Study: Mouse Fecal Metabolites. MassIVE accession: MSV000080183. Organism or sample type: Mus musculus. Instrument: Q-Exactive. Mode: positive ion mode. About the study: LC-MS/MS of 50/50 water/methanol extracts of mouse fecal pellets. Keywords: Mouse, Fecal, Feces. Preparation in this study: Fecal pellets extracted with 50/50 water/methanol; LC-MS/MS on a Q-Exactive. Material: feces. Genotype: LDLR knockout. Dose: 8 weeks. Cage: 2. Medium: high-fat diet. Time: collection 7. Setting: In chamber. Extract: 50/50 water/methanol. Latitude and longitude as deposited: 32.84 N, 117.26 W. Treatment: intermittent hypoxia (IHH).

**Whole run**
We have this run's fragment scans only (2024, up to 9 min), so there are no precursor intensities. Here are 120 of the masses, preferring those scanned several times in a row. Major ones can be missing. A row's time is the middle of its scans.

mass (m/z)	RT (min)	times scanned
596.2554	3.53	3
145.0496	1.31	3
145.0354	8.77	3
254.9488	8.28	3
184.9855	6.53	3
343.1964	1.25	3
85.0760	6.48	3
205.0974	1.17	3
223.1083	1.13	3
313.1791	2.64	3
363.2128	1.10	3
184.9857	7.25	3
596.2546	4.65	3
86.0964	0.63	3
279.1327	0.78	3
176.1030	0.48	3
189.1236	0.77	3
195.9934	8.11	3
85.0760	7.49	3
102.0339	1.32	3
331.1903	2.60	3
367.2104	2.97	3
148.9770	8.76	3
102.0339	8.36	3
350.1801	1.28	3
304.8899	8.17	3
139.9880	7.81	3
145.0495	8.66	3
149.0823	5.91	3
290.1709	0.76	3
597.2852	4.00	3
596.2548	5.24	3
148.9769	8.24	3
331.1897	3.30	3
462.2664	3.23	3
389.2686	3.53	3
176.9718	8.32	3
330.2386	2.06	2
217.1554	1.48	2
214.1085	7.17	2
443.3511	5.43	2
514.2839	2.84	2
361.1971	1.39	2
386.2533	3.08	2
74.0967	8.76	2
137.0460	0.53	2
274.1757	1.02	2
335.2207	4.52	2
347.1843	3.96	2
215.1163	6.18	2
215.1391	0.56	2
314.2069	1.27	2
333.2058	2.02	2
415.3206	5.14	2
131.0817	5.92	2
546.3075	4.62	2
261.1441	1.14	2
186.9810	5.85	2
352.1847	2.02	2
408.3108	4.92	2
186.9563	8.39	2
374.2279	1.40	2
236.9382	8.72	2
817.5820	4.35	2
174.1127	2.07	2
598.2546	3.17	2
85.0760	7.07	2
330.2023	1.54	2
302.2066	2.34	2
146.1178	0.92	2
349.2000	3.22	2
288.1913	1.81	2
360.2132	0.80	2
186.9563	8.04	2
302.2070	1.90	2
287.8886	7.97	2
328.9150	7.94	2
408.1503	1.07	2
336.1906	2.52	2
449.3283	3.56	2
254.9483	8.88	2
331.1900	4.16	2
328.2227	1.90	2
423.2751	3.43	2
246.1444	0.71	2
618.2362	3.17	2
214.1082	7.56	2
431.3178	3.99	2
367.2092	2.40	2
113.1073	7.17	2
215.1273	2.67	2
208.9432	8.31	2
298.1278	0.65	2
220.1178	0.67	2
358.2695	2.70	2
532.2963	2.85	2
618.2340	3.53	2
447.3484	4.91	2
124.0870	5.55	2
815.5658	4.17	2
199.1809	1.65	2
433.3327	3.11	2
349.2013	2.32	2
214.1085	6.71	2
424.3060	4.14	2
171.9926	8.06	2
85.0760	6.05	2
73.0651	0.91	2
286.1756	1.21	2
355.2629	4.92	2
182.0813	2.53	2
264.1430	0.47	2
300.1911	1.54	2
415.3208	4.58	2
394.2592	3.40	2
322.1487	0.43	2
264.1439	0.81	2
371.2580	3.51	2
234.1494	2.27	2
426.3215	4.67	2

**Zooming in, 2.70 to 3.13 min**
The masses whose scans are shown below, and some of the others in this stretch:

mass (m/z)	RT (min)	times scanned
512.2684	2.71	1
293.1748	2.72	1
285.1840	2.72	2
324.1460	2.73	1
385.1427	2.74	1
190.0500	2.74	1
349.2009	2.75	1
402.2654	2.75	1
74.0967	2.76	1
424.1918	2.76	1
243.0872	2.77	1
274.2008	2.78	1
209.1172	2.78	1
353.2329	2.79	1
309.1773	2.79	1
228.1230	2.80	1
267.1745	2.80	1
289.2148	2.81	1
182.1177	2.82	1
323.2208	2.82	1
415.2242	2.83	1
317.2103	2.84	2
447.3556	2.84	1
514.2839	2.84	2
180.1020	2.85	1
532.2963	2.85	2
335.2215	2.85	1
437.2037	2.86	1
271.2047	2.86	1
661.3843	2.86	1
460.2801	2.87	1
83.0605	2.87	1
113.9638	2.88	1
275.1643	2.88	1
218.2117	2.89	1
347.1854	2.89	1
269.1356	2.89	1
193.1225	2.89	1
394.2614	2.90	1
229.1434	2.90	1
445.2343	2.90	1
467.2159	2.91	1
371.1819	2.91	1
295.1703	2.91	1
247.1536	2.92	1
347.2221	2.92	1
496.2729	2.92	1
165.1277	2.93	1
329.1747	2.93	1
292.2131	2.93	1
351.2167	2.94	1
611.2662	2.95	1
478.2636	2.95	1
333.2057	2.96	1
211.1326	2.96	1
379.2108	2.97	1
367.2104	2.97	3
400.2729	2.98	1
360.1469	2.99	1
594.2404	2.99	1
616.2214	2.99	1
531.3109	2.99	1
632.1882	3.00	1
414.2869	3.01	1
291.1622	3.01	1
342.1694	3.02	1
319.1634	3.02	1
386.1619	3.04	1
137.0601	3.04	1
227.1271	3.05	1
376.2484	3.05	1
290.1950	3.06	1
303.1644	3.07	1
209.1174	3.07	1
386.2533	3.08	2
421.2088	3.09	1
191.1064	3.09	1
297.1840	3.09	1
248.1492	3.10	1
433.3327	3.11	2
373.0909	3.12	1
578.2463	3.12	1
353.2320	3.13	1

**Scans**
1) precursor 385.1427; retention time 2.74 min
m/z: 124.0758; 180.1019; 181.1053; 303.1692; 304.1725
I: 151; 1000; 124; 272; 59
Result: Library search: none. Formula candidates: C17H25N2O6S+, score 0.22.

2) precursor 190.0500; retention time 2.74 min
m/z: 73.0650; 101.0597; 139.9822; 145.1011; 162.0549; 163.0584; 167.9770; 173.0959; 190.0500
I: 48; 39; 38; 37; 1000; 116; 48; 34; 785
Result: [M+H]+ of C10H7NO3; best candidate, uncertain: Kynurenic acid, O=C(O)c1cc(=O)c2ccccc2[nH]1. Class: Quinolines and derivatives.
Structure candidates for C10H7NO3 [M+H]+, most likely first: 0.53 Kynurenic acid, O=C(O)c1cc(=O)c2ccccc2[nH]1 | 0.05 8-hydroxy-2-quinolinecarboxylic acid, O=C(O)c1ccc2cccc(O)c2n1 | 0.42 other
Peaks: 162.0549: C9H8NO2+ | 190.0500: C10H8NO3+ (precursor)

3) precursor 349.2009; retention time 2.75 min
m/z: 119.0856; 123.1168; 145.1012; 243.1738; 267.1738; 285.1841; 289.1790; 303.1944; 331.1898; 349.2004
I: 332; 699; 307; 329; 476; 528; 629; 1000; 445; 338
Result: The ion is best explained as C20H29O5+.
Peaks: 119.0856: C9H11+ | 123.1168: C9H15+ | 145.1012: C11H13+ | 243.1738: C17H23O+ | 267.1738: C19H23O+ | 285.1841: C19H25O2+ | 289.1790: C18H25O3+ | 303.1944: C19H27O3+ | 331.1898: C20H27O4+ | 349.2004: C20H29O5+ (precursor)

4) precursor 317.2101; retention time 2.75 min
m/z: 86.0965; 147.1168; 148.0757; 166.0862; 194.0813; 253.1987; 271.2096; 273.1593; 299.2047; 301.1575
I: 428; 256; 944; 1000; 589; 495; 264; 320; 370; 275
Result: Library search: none. No formula scored well. Fragments with one fitting formula: 147.1168 C11H15+, 86.0965 C5H12N+. Possible markers: 86.0965 (leucine or isoleucine immonium).

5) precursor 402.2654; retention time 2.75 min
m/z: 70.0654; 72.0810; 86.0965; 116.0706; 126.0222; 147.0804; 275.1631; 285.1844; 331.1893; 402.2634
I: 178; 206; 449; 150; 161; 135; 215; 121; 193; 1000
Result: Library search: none. Formula candidates: C24H36NO4+, score 0.84. If right, neutral C24H35NO4, [M+H]+. Assuming C24H36NO4+: fragment formulas: 331.1893 C20H27O4+, 285.1844 C19H25O2+, 275.1631 C17H23O3+, 147.0804 C10H11O+, 116.0706 C5H10NO2+, 86.0965 C5H12N+, 72.0810 C4H10N+, 70.0654 C4H8N+.

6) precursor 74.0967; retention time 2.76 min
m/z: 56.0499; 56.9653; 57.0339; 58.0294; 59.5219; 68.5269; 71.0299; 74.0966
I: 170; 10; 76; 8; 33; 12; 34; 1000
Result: Best ion formula, uncertain: C4H12N+. A better scan would help confirm this.

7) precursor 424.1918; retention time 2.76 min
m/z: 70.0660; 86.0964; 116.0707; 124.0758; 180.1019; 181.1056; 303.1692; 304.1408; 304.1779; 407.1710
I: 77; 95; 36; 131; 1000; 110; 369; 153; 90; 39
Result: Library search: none. No formula scored well. Fragments with one fitting formula: 86.0964 C5H12N+, 70.0660 C4H8N+.

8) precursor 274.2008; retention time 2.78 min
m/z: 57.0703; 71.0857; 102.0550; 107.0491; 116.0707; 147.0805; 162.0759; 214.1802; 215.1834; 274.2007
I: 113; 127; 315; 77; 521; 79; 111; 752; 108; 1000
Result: C14H28NO4+; most likely C14H27NO4 as [M+H]+. No structure assigned. Class: Carboxylic acids and derivatives.
Peaks: 57.0703: C4H9+ | 71.0857: C5H11+ | 102.0550: C4H8NO2+ | 107.0491: C7H7O+ | 116.0707: C5H10NO2+ | 147.0805: C10H11O+ | 162.0759: C6H12NO4+ | 214.1802: C12H24NO2+ | 274.2007: C14H28NO4+ (precursor)

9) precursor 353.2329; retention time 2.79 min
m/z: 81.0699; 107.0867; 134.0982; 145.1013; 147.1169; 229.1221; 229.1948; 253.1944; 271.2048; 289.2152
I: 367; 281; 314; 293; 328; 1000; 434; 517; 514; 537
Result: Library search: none. Formula candidates: C21H29N4O+, score 0.18. Precursor loses CH2O2 + H2O to 289.2152. Fragments with one fitting formula: 147.1169 C11H15+, 145.1013 C11H13+, 107.0867 C8H11+, 81.0699 C6H9+.

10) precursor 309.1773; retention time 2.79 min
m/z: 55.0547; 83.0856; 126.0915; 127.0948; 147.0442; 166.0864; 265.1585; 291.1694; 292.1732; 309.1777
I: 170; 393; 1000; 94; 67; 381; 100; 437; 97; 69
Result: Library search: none. Formula candidates: C14H26N2NaO4+, score 0.08. Fragments with one fitting formula: 83.0856 C6H11+, 55.0547 C4H7+.

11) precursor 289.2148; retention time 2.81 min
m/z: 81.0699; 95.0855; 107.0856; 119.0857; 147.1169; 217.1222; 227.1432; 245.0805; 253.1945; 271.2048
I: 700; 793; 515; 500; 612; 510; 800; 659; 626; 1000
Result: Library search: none. No formula scored well. Precursor loses H2O to 271.2048, 2 H2O to 253.1945. Fragments with one fitting formula: 147.1169 C11H15+, 119.0857 C9H11+, 107.0856 C8H11+, 95.0855 C7H11+, 81.0699 C6H9+.

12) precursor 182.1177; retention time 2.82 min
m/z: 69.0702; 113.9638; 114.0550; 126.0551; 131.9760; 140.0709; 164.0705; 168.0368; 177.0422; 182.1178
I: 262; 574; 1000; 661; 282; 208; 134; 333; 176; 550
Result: C10H16NO2+; most likely C10H15NO2 as [M+H]+. No structure assigned.
Peaks: 69.0702: C5H9+ | 114.0550: C5H8NO2+ | 126.0551: C6H8NO2+ | 140.0709: C7H10NO2+ | 182.1178: C10H16NO2+ (precursor)

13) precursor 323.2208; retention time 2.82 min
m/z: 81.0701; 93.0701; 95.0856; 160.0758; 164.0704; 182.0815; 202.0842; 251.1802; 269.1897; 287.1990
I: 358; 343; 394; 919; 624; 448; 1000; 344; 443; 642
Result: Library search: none. No formula scored well. Precursor loses 2 H2O to 287.1990, 3 H2O to 269.1897. Fragments with one fitting formula: 95.0856 C7H11+, 93.0701 C7H9+, 81.0701 C6H9+.

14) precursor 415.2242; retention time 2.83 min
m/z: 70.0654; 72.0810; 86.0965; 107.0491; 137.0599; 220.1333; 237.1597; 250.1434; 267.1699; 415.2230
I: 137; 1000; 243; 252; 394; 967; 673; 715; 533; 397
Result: C23H31N2O5+; most likely C23H30N2O5 as [M+H]+. No structure assigned.
Structure candidates for C23H30N2O5 [M+H]+, most likely first: 0.21 COc1cc(CCC(=O)NCCCCNC(=O)CCc2ccc(O)cc2)ccc1O (in silico) | 0.79 other
Peaks: 70.0654: C4H8N+ | 72.0810: C4H10N+ | 86.0965: C5H12N+ | 107.0491: C7H7O+ | 137.0599: C8H9O2+ | 220.1333: C13H18NO2+ | 237.1597: C13H21N2O2+ | 250.1434: C14H20NO3+ | 267.1699: C14H23N2O3+ | 415.2230: C23H31N2O5+ (precursor)

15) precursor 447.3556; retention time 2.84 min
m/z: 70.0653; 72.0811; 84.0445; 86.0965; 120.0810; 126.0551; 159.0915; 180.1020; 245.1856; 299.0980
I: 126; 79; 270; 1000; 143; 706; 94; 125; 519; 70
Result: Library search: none. Formula candidates: C27H47N2O3+, score 0.27. Fragments with one fitting formula: 159.0915 C10H11N2+, 120.0810 C8H10N+, 86.0965 C5H12N+, 84.0445 C4H6NO+, 72.0811 C4H10N+, 70.0653 C4H8N+. Possible markers: 86.0965 (leucine or isoleucine immonium), 84.0445 (glutamate or glutamine fragment).

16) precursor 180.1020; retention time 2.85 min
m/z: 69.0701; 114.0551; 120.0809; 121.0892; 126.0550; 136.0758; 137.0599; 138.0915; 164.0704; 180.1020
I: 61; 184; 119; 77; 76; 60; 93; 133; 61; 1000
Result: Composition C10H14NO2+; not identified further.
Peaks: 69.0701: C5H9+ | 114.0551: C5H8NO2+ | 120.0809: C8H10N+ | 126.0550: C6H8NO2+ | 136.0758: C8H10NO+ | 137.0599: C8H9O2+ | 138.0915: C8H12NO+ | 164.0704: C9H10NO2+ | 180.1020: C10H14NO2+ (precursor)

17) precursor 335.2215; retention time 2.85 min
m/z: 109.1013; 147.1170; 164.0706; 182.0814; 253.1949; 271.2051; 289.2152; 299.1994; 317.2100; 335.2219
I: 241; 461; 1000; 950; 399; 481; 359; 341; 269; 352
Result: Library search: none. No formula scored well. Precursor loses H2O to 317.2100, 2 H2O to 299.1994, CH2O2 to 289.2152, CH2O2 + H2O to 271.2051. Fragments with one fitting formula: 147.1170 C11H15+, 109.1013 C8H13+.

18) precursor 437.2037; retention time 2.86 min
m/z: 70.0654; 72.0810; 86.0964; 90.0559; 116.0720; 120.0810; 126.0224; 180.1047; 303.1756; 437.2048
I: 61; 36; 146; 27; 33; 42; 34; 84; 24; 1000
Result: Elutes with scan 14, and the two masses fit one molecule, C23H30N2O5, as [M+H]+ there and [M+Na]+ here. The ion is then C23H30N2NaO5+.
Peaks: 70.0654: C4H8N+ | 72.0810: C4H10N+ | 86.0964: C5H12N+ | 90.0559: C3H8NO2+ | 120.0810: C8H10N+ | 303.1756: C22H23O+ | 437.2048: C23H30N2NaO5+ (precursor)

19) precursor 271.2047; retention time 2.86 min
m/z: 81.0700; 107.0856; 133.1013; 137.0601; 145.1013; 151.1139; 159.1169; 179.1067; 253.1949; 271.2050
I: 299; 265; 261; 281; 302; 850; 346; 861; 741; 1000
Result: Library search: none. No formula scored well. Precursor loses H2O to 253.1949. Fragments with one fitting formula: 159.1169 C12H15+, 145.1013 C11H13+, 133.1013 C10H13+, 107.0856 C8H11+, 81.0700 C6H9+.

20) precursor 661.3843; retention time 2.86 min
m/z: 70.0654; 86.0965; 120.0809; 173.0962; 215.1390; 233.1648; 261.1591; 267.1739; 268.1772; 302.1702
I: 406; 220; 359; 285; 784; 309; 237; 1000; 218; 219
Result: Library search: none. No formula scored well. Fragments with one fitting formula: 120.0809 C8H10N+, 86.0965 C5H12N+, 70.0654 C4H8N+. Possible markers: 120.0809 (phenylalanine immonium), 86.0965 (leucine or isoleucine immonium), 70.0654 (proline immonium).

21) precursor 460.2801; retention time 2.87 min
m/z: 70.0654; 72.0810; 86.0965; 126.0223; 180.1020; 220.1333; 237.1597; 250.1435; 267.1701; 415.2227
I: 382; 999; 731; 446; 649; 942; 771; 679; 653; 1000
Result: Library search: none. No formula scored well. Precursor loses C2H7N to 415.2227. Fragments with one fitting formula: 86.0965 C5H12N+, 72.0810 C4H10N+, 70.0654 C4H8N+. Possible markers: 86.0965 (leucine or isoleucine immonium), 70.0654 (proline immonium).

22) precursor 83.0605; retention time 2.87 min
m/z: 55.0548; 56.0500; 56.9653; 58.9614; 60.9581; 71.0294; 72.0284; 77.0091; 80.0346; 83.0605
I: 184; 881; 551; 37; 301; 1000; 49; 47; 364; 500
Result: Composition C4H7N2+; not identified further. A better scan would help confirm this. Some main peaks are unassigned, so the spectrum may be mixed.

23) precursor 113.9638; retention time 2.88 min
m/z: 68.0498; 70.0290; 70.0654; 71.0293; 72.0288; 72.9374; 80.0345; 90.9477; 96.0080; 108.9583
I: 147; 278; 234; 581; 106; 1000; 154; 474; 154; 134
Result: Probably not a sample metabolite as such: iron adduct ion, FeC2H4NO+.

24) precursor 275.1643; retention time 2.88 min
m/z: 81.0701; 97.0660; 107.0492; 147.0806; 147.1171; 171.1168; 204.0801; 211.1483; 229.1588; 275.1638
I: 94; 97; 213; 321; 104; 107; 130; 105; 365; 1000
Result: [M+H]+ of C17H22O3; best candidate, uncertain: Podocarpic acid, CC1(C(=O)O)CCCC2(C)c3cc(O)ccc3CCC12.
Structure candidates for C17H22O3 [M+H]+, most likely first: 0.53 Podocarpic acid, CC1(C(=O)O)CCCC2(C)c3cc(O)ccc3CCC12 | 0.16 13-Hydroxy-8,11,13-podocarpatrien-18-oic acid, CC1(C(=O)O)CCCC2(C)c3ccc(O)cc3CCC12 | 0.31 other
Peaks: 81.0701: C6H9+ | 97.0660: C6H9O+ | 107.0492: C7H7O+ | 147.0806: C10H11O+ | 147.1171: C11H15+ | 171.1168: C13H15+ | 211.1483: C16H19+ | 229.1588: C16H21O+ | 275.1638: C17H23O3+ (precursor)

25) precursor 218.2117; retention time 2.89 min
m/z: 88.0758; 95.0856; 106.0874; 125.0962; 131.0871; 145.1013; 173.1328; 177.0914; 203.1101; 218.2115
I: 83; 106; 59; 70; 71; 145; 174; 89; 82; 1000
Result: Composition C12H28NO2+; not identified further.

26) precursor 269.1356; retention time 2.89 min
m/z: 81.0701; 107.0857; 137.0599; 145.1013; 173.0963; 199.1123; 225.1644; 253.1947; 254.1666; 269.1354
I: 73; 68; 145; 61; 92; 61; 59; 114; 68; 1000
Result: Composition C12H22NaO5+; not identified further. A better scan would help confirm this.

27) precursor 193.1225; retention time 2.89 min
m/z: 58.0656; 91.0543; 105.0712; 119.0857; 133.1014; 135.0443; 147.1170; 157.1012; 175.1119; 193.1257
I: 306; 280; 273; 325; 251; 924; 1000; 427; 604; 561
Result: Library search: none. No formula scored well. Precursor loses H2O to 175.1119, 2 H2O to 157.1012, CH2O2 to 147.1170, C2H4O2 to 133.1014. Fragments with one fitting formula: 147.1170 C11H15+, 133.1014 C10H13+, 119.0857 C9H11+, 105.0712 C8H9+, 91.0543 C7H7+, 58.0656 C3H8N+. Possible markers: 91.0543 (benzyl or tropylium).

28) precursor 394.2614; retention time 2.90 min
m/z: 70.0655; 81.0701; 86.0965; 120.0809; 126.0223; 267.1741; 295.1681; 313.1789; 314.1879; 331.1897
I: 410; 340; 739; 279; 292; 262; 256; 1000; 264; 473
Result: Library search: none. Formula candidates: C22H36NO5+, score 0.72. Assuming C22H36NO5+: assigned ions: 331.1897 C20H27O4+, 313.1789 C20H25O3+, 295.1681 C20H23O2+, 267.1741 C19H23O+, 120.0809 C8H10N+, 86.0965 C5H12N+, 81.0701 C6H9+, 70.0655 C4H8N+.

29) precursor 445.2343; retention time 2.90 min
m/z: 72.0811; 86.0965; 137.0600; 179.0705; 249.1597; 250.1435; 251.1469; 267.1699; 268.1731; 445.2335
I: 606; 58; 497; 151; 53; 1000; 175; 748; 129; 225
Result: [M+H]+ of C24H32N2O6; best candidate, uncertain: JBIR-94, COc1cc(CCC(=O)NCCCCNC(=O)CCc2ccc(O)c(OC)c2)ccc1O. Class: Phenols.
Structure candidates for C24H32N2O6 [M+H]+, most likely first: 0.70 JBIR-94, COc1cc(CCC(=O)NCCCCNC(=O)CCc2ccc(O)c(OC)c2)ccc1O | 0.30 other
Peaks: 72.0811: C4H10N+ | 86.0965: C5H12N+ | 137.0600: C8H9O2+ | 179.0705: C10H11O3+ | 249.1597: C14H21N2O2+ | 250.1435: C14H20NO3+ | 267.1699: C14H23N2O3+ | 445.2335: C24H33N2O6+ (precursor)

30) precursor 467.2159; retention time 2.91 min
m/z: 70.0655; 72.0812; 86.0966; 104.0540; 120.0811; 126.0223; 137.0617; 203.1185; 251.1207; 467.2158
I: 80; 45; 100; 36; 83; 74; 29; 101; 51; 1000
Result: Comes out with scan 29, and together they fit one molecule, C24H32N2O6, as [M+H]+ there and [M+Na]+ here. [M+Na]+ of C24H32N2O6; best candidate, uncertain: JBIR-94, COc1cc(CCC(=O)NCCCCNC(=O)CCc2ccc(O)c(OC)c2)ccc1O. Another ion of the same compound would help confirm this.
Peaks: 70.0655: C4H8N+ | 72.0812: C4H10N+ | 86.0966: C5H12N+ | 120.0811: C8H10N+ | 203.1185: C12H15N2O+ | 467.2158: C24H32N2NaO6+ (precursor)

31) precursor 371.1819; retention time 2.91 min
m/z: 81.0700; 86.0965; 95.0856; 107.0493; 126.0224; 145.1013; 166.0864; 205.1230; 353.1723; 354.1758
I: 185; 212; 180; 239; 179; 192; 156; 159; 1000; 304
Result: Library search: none. Formula candidates: C17H27N2O7+, score 0.60. If right, neutral C17H26N2O7, [M+H]+. Assuming C17H27N2O7+: assigned ions: 353.1723 C17H25N2O6+, 205.1230 C13H17O2+, 166.0864 C9H12NO2+, 145.1013 C11H13+, 107.0493 C7H7O+, 95.0856 C7H11+, 86.0965 C5H12N+, 81.0700 C6H9+. Precursor loses H2O to 353.1723.

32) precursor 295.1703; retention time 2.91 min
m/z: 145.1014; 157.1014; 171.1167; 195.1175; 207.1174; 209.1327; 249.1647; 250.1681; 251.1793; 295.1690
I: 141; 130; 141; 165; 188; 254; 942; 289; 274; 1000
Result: Composition C20H23O2+; not identified further.
Structure candidates for C20H22O2 [M+H]+, most likely first: 0.24 C=C(C)c1ccc2c(c1)CCC1C3=C(CCC21C)C(=O)OC3 | 0.04 MF-EA-705alpha, C=CC=Cc1cc(C)ccc1C(C)=CC=CC=CCC(=O)O | 0.72 other
Peaks: 145.1014: C11H13+ | 157.1014: C12H13+ | 171.1167: C13H15+ | 195.1175: C15H15+ | 207.1174: C16H15+ | 209.1327: C16H17+ | 249.1647: C19H21+ | 251.1793: C19H23+ | 295.1690: C20H23O2+ (precursor)

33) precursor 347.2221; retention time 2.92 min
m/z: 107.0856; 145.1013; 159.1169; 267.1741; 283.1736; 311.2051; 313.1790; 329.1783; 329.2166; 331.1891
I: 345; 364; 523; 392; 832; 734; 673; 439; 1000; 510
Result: C21H31O4+; most likely C21H30O4 as [M+H]+. No structure assigned.
Peaks: 107.0856: C8H11+ | 145.1013: C11H13+ | 159.1169: C12H15+ | 267.1741: C19H23O+ | 313.1790: C20H25O3+ | 331.1891: C20H27O4+

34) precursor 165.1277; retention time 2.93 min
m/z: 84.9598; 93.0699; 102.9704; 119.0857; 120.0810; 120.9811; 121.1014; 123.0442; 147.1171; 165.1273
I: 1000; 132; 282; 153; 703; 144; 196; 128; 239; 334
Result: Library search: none. No formula scored well. Precursor loses H2O to 147.1171, C2H6O to 119.0857. Fragments with one fitting formula: 147.1171 C11H15+, 121.1014 C9H13+, 120.0810 C8H10N+, 119.0857 C9H11+, 93.0699 C7H9+. Possible markers: 120.0810 (phenylalanine immonium).

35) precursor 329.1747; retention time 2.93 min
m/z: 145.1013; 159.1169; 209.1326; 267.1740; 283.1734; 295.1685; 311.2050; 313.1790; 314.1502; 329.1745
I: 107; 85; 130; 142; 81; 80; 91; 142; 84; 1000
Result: Best ion formula, uncertain: C20H25O4+. A better scan would help confirm this.
Peaks: 145.1013: C11H13+ | 159.1169: C12H15+ | 209.1326: C16H17+ | 267.1740: C19H23O+ | 329.1745: C20H25O4+ (precursor)

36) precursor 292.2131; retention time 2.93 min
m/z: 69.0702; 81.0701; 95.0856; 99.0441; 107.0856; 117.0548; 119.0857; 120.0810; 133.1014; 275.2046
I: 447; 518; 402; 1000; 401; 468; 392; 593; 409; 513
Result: Best ion formula, uncertain: C14H30NO5+. Another ion of the same compound would help confirm this.
Peaks: 69.0702: C5H9+ | 81.0701: C6H9+ | 95.0856: C7H11+ | 99.0441: C5H7O2+ | 107.0856: C8H11+ | 117.0548: C5H9O3+ | 119.0857: C9H11+ | 120.0810: C8H10N+ | 133.1014: C10H13+

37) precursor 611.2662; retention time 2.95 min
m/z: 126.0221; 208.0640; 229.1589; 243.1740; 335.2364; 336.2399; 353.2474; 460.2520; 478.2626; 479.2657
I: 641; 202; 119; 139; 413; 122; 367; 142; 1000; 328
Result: C26H47N2O10S2+; most likely C26H43NO10S2 as [M+NH4]+. No structure assigned. Class: Steroids and steroid derivatives.
Structure candidates for C26H43NO10S2 [M+NH4]+, most likely first: 0.10 Taurocholenate sulfate, CC(C=CC(=O)NCCS(=O)(=O)O)C1CCC2C3C(O)CC4CC(OS(=O)(=O)O)CCC4(C)C3CC(O)C12C | 0.07 CC(CCC(=O)NCCS(=O)(=O)O)C1CCC2C3C(OS(=O)(=O)O)CC4CC(=O)CCC4(C)C3CC(O)C12C (in silico) | 0.04 CC(CCC(=O)NCCS(=O)(=O)O)C1CCC2C3C(O)CC4CC(=O)CCC4(C)C3CC(OS(=O)(=O)O)C12C (in silico) | 0.79 other
Peaks: 126.0221: C2H8NO3S+ | 208.0640: C7H14NO4S+ | 229.1589: C16H21O+ | 243.1740: C17H23O+

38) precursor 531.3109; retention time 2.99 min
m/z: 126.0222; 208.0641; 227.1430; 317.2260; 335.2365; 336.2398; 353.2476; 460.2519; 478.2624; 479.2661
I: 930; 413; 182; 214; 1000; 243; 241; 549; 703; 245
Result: C26H47N2O7S+; most likely C26H43NO7S as [M+NH4]+. No structure assigned. Class: Steroids and steroid derivatives.
Structure candidates for C26H43NO7S [M+NH4]+, most likely first: 0.44 7-oxo-taurodeoxycholate, CC(CCC(=O)NCCS(=O)(=O)O)C1CCC2C3C(=O)CC4CC(O)CCC4(C)C3CC(O)C12C | 0.56 other
Peaks: 126.0222: C2H8NO3S+ | 208.0641: C7H14NO4S+ | 227.1430: C16H19O+ | 460.2519: C26H38NO4S+ | 478.2624: C26H40NO5S+

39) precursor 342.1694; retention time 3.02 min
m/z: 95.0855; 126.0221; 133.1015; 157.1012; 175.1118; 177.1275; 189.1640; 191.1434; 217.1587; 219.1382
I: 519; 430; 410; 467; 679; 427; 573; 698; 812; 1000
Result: Composition C17H28NO4S+; not identified further.
Peaks: 95.0855: C7H11+ | 126.0221: C2H8NO3S+ | 133.1015: C10H13+ | 157.1012: C12H13+ | 175.1118: C12H15O+ | 177.1275: C12H17O+ | 189.1640: C14H21+ | 191.1434: C13H19O+ | 217.1587: C15H21O+ | 219.1382: C14H19O2+

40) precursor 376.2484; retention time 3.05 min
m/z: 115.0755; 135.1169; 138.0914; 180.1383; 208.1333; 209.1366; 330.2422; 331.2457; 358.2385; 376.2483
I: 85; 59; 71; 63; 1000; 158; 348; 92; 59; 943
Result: C22H34NO4+; most likely C22H33NO4 as [M+H]+. No structure assigned.
Structure candidates for C22H33NO4 [M+H]+, most likely first: 0.12 CC1(C(=O)O)CCCC2(C)C1CCC1(C)C3=C(CCC12)CN(CCO)C3=O (in silico) | 0.03 CC1(C(=O)O)CCCC2(C)C1CCC1(C)C3=C(CCC12)C(=O)N(CCO)C3 (in silico) | 0.85 other
Peaks: 115.0755: C6H11O2+ | 135.1169: C10H15+ | 138.0914: C8H12NO+ | 180.1383: C11H18NO+ | 208.1333: C12H18NO2+ | 330.2422: C21H32NO2+ | 358.2385: C22H32NO3+ | 376.2483: C22H34NO4+ (precursor)

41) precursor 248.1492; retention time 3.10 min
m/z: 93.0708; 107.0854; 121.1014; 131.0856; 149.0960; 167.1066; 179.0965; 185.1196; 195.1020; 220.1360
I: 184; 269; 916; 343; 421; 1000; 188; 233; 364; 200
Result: C11H22NO5+; most likely C11H18O5 as [M+NH4]+. No structure assigned.
Peaks: 93.0708: C7H9+ | 107.0854: C8H11+ | 121.1014: C9H13+ | 131.0856: C10H11+ | 149.0960: C10H13O+ | 167.1066: C10H15O2+ | 195.1020: C11H15O3+

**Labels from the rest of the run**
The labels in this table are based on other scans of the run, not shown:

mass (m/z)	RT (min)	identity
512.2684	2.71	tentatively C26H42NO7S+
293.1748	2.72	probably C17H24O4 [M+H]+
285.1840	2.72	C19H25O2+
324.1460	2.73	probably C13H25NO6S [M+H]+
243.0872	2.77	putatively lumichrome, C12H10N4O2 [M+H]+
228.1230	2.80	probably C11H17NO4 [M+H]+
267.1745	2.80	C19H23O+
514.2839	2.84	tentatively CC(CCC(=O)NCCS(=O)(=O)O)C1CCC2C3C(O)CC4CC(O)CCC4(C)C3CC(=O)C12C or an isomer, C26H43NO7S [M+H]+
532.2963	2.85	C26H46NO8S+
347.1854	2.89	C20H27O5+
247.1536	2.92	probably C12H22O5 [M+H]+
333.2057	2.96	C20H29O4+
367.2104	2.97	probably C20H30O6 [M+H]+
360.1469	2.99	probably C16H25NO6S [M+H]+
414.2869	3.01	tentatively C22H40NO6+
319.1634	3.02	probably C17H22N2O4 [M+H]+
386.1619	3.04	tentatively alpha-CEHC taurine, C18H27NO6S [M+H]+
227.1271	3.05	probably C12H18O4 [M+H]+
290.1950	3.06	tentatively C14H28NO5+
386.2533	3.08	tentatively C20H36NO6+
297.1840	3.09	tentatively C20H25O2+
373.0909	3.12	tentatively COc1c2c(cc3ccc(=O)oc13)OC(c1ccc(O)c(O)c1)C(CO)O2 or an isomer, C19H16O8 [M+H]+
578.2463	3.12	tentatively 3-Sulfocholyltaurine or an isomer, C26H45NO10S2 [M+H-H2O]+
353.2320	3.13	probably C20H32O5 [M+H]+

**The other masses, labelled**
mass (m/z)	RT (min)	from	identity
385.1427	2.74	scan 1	no label
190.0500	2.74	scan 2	tentatively Kynurenic acid, C10H7NO3 [M+H]+
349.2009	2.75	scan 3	C20H29O5+
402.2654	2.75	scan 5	no label
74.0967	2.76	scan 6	tentatively C4H12N+
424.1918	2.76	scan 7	no label
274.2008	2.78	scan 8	probably C14H27NO4 [M+H]+
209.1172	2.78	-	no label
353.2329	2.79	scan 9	no label
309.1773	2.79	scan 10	no label
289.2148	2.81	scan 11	no label
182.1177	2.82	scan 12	probably C10H15NO2 [M+H]+
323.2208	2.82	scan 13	no label
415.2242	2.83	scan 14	probably C23H30N2O5 [M+H]+
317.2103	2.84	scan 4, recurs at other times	no label (perhaps background, or a peak's tail)
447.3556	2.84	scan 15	no label
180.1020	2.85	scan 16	C10H14NO2+
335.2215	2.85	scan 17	no label
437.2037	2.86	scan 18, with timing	probably [M+Na]+ of the molecule that gives 415.2242 (C23H30N2O5)
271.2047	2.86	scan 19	no label
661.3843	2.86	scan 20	no label
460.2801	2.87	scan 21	no label
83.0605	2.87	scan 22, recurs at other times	probably C4H7N2+ (the spectrum may be mixed) (perhaps background, or a peak's tail)
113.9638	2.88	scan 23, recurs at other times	probably an iron adduct ion (perhaps background, or a peak's tail)
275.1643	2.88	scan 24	tentatively Podocarpic acid, C17H22O3 [M+H]+
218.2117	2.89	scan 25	probably C12H28NO2+
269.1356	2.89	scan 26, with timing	probably [M+Na]+ of the molecule that gives 247.1536 (C12H22O5)
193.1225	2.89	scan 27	no label
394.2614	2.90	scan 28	no label
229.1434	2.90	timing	probably [M+H-H2O]+ of the molecule that gives 247.1536 (C12H22O5)
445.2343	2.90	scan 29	tentatively JBIR-94, C24H32N2O6 [M+H]+
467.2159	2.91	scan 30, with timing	probably [M+Na]+ of the molecule that gives 445.2343 (tentatively JBIR-94)
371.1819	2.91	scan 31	no label
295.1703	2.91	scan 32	C20H23O2+
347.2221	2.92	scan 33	probably C21H30O4 [M+H]+
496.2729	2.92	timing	probably [M+H-H2O]+ of the molecule that gives 514.2839 (C26H43NO7S)
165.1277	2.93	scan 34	no label
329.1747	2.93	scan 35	tentatively C20H25O4+
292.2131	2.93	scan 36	tentatively C14H30NO5+
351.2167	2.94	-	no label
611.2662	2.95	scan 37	probably C26H43NO10S2 [M+NH4]+
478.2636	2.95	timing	probably [M+H-2H2O]+ of the molecule that gives 531.3109 (C26H43NO7S)
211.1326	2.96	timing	probably [M+H-2H2O]+ of the molecule that gives 247.1536 (C12H22O5)
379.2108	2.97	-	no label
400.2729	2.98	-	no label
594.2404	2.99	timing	probably [M+H]+ of the molecule that gives 611.2662 (C26H43NO10S2)
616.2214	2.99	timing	probably [M+Na]+ of the molecule that gives 611.2662 (C26H43NO10S2)
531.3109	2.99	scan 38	probably C26H43NO7S [M+NH4]+
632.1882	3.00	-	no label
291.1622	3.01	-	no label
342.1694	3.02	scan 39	C17H28NO4S+
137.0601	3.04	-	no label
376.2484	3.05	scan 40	probably C22H33NO4 [M+H]+
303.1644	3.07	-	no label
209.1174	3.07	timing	probably [M+H-H2O]+ of the molecule that gives 227.1271 (C12H18O4)
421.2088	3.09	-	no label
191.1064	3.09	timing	probably [M+H-2H2O]+ of the molecule that gives 227.1271 (C12H18O4)
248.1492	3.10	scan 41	probably C11H18O5 [M+NH4]+
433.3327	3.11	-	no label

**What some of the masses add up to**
- At 2.83 min, 2 masses probably come from one molecule, C23H30N2O5: 415.2242 [M+H]+ and 437.2037 [M+Na]+.
- At 2.84 min, 2 masses probably come from one molecule, tentatively CC(CCC(=O)NCCS(=O)(=O)O)C1CCC2C3C(O)CC4CC(O)CCC4(C)C3CC(=O)C12C or an isomer (C26H43NO7S): 514.2839 [M+H]+ and 496.2729 [M+H-H2O]+.
- At 2.90 min, 2 masses probably come from one molecule, tentatively JBIR-94 (C24H32N2O6): 445.2343 [M+H]+ and 467.2159 [M+Na]+.
- At 2.92 min, 4 masses probably come from one molecule, C12H22O5: 247.1536 [M+H]+, 269.1356 [M+Na]+, 229.1434 [M+H-H2O]+ and 211.1326 [M+H-2H2O]+.
- At 2.95 min, 3 masses probably come from one molecule, C26H43NO10S2: 611.2662 [M+NH4]+, 594.2404 [M+H]+ and 616.2214 [M+Na]+.
- At 2.99 min, 2 masses probably come from one molecule, C26H43NO7S: 531.3109 [M+NH4]+ and 478.2636 [M+H-2H2O]+.
- At 3.05 min, 3 masses probably come from one molecule, C12H18O4: 227.1271 [M+H]+, 209.1174 [M+H-H2O]+ and 191.1064 [M+H-2H2O]+.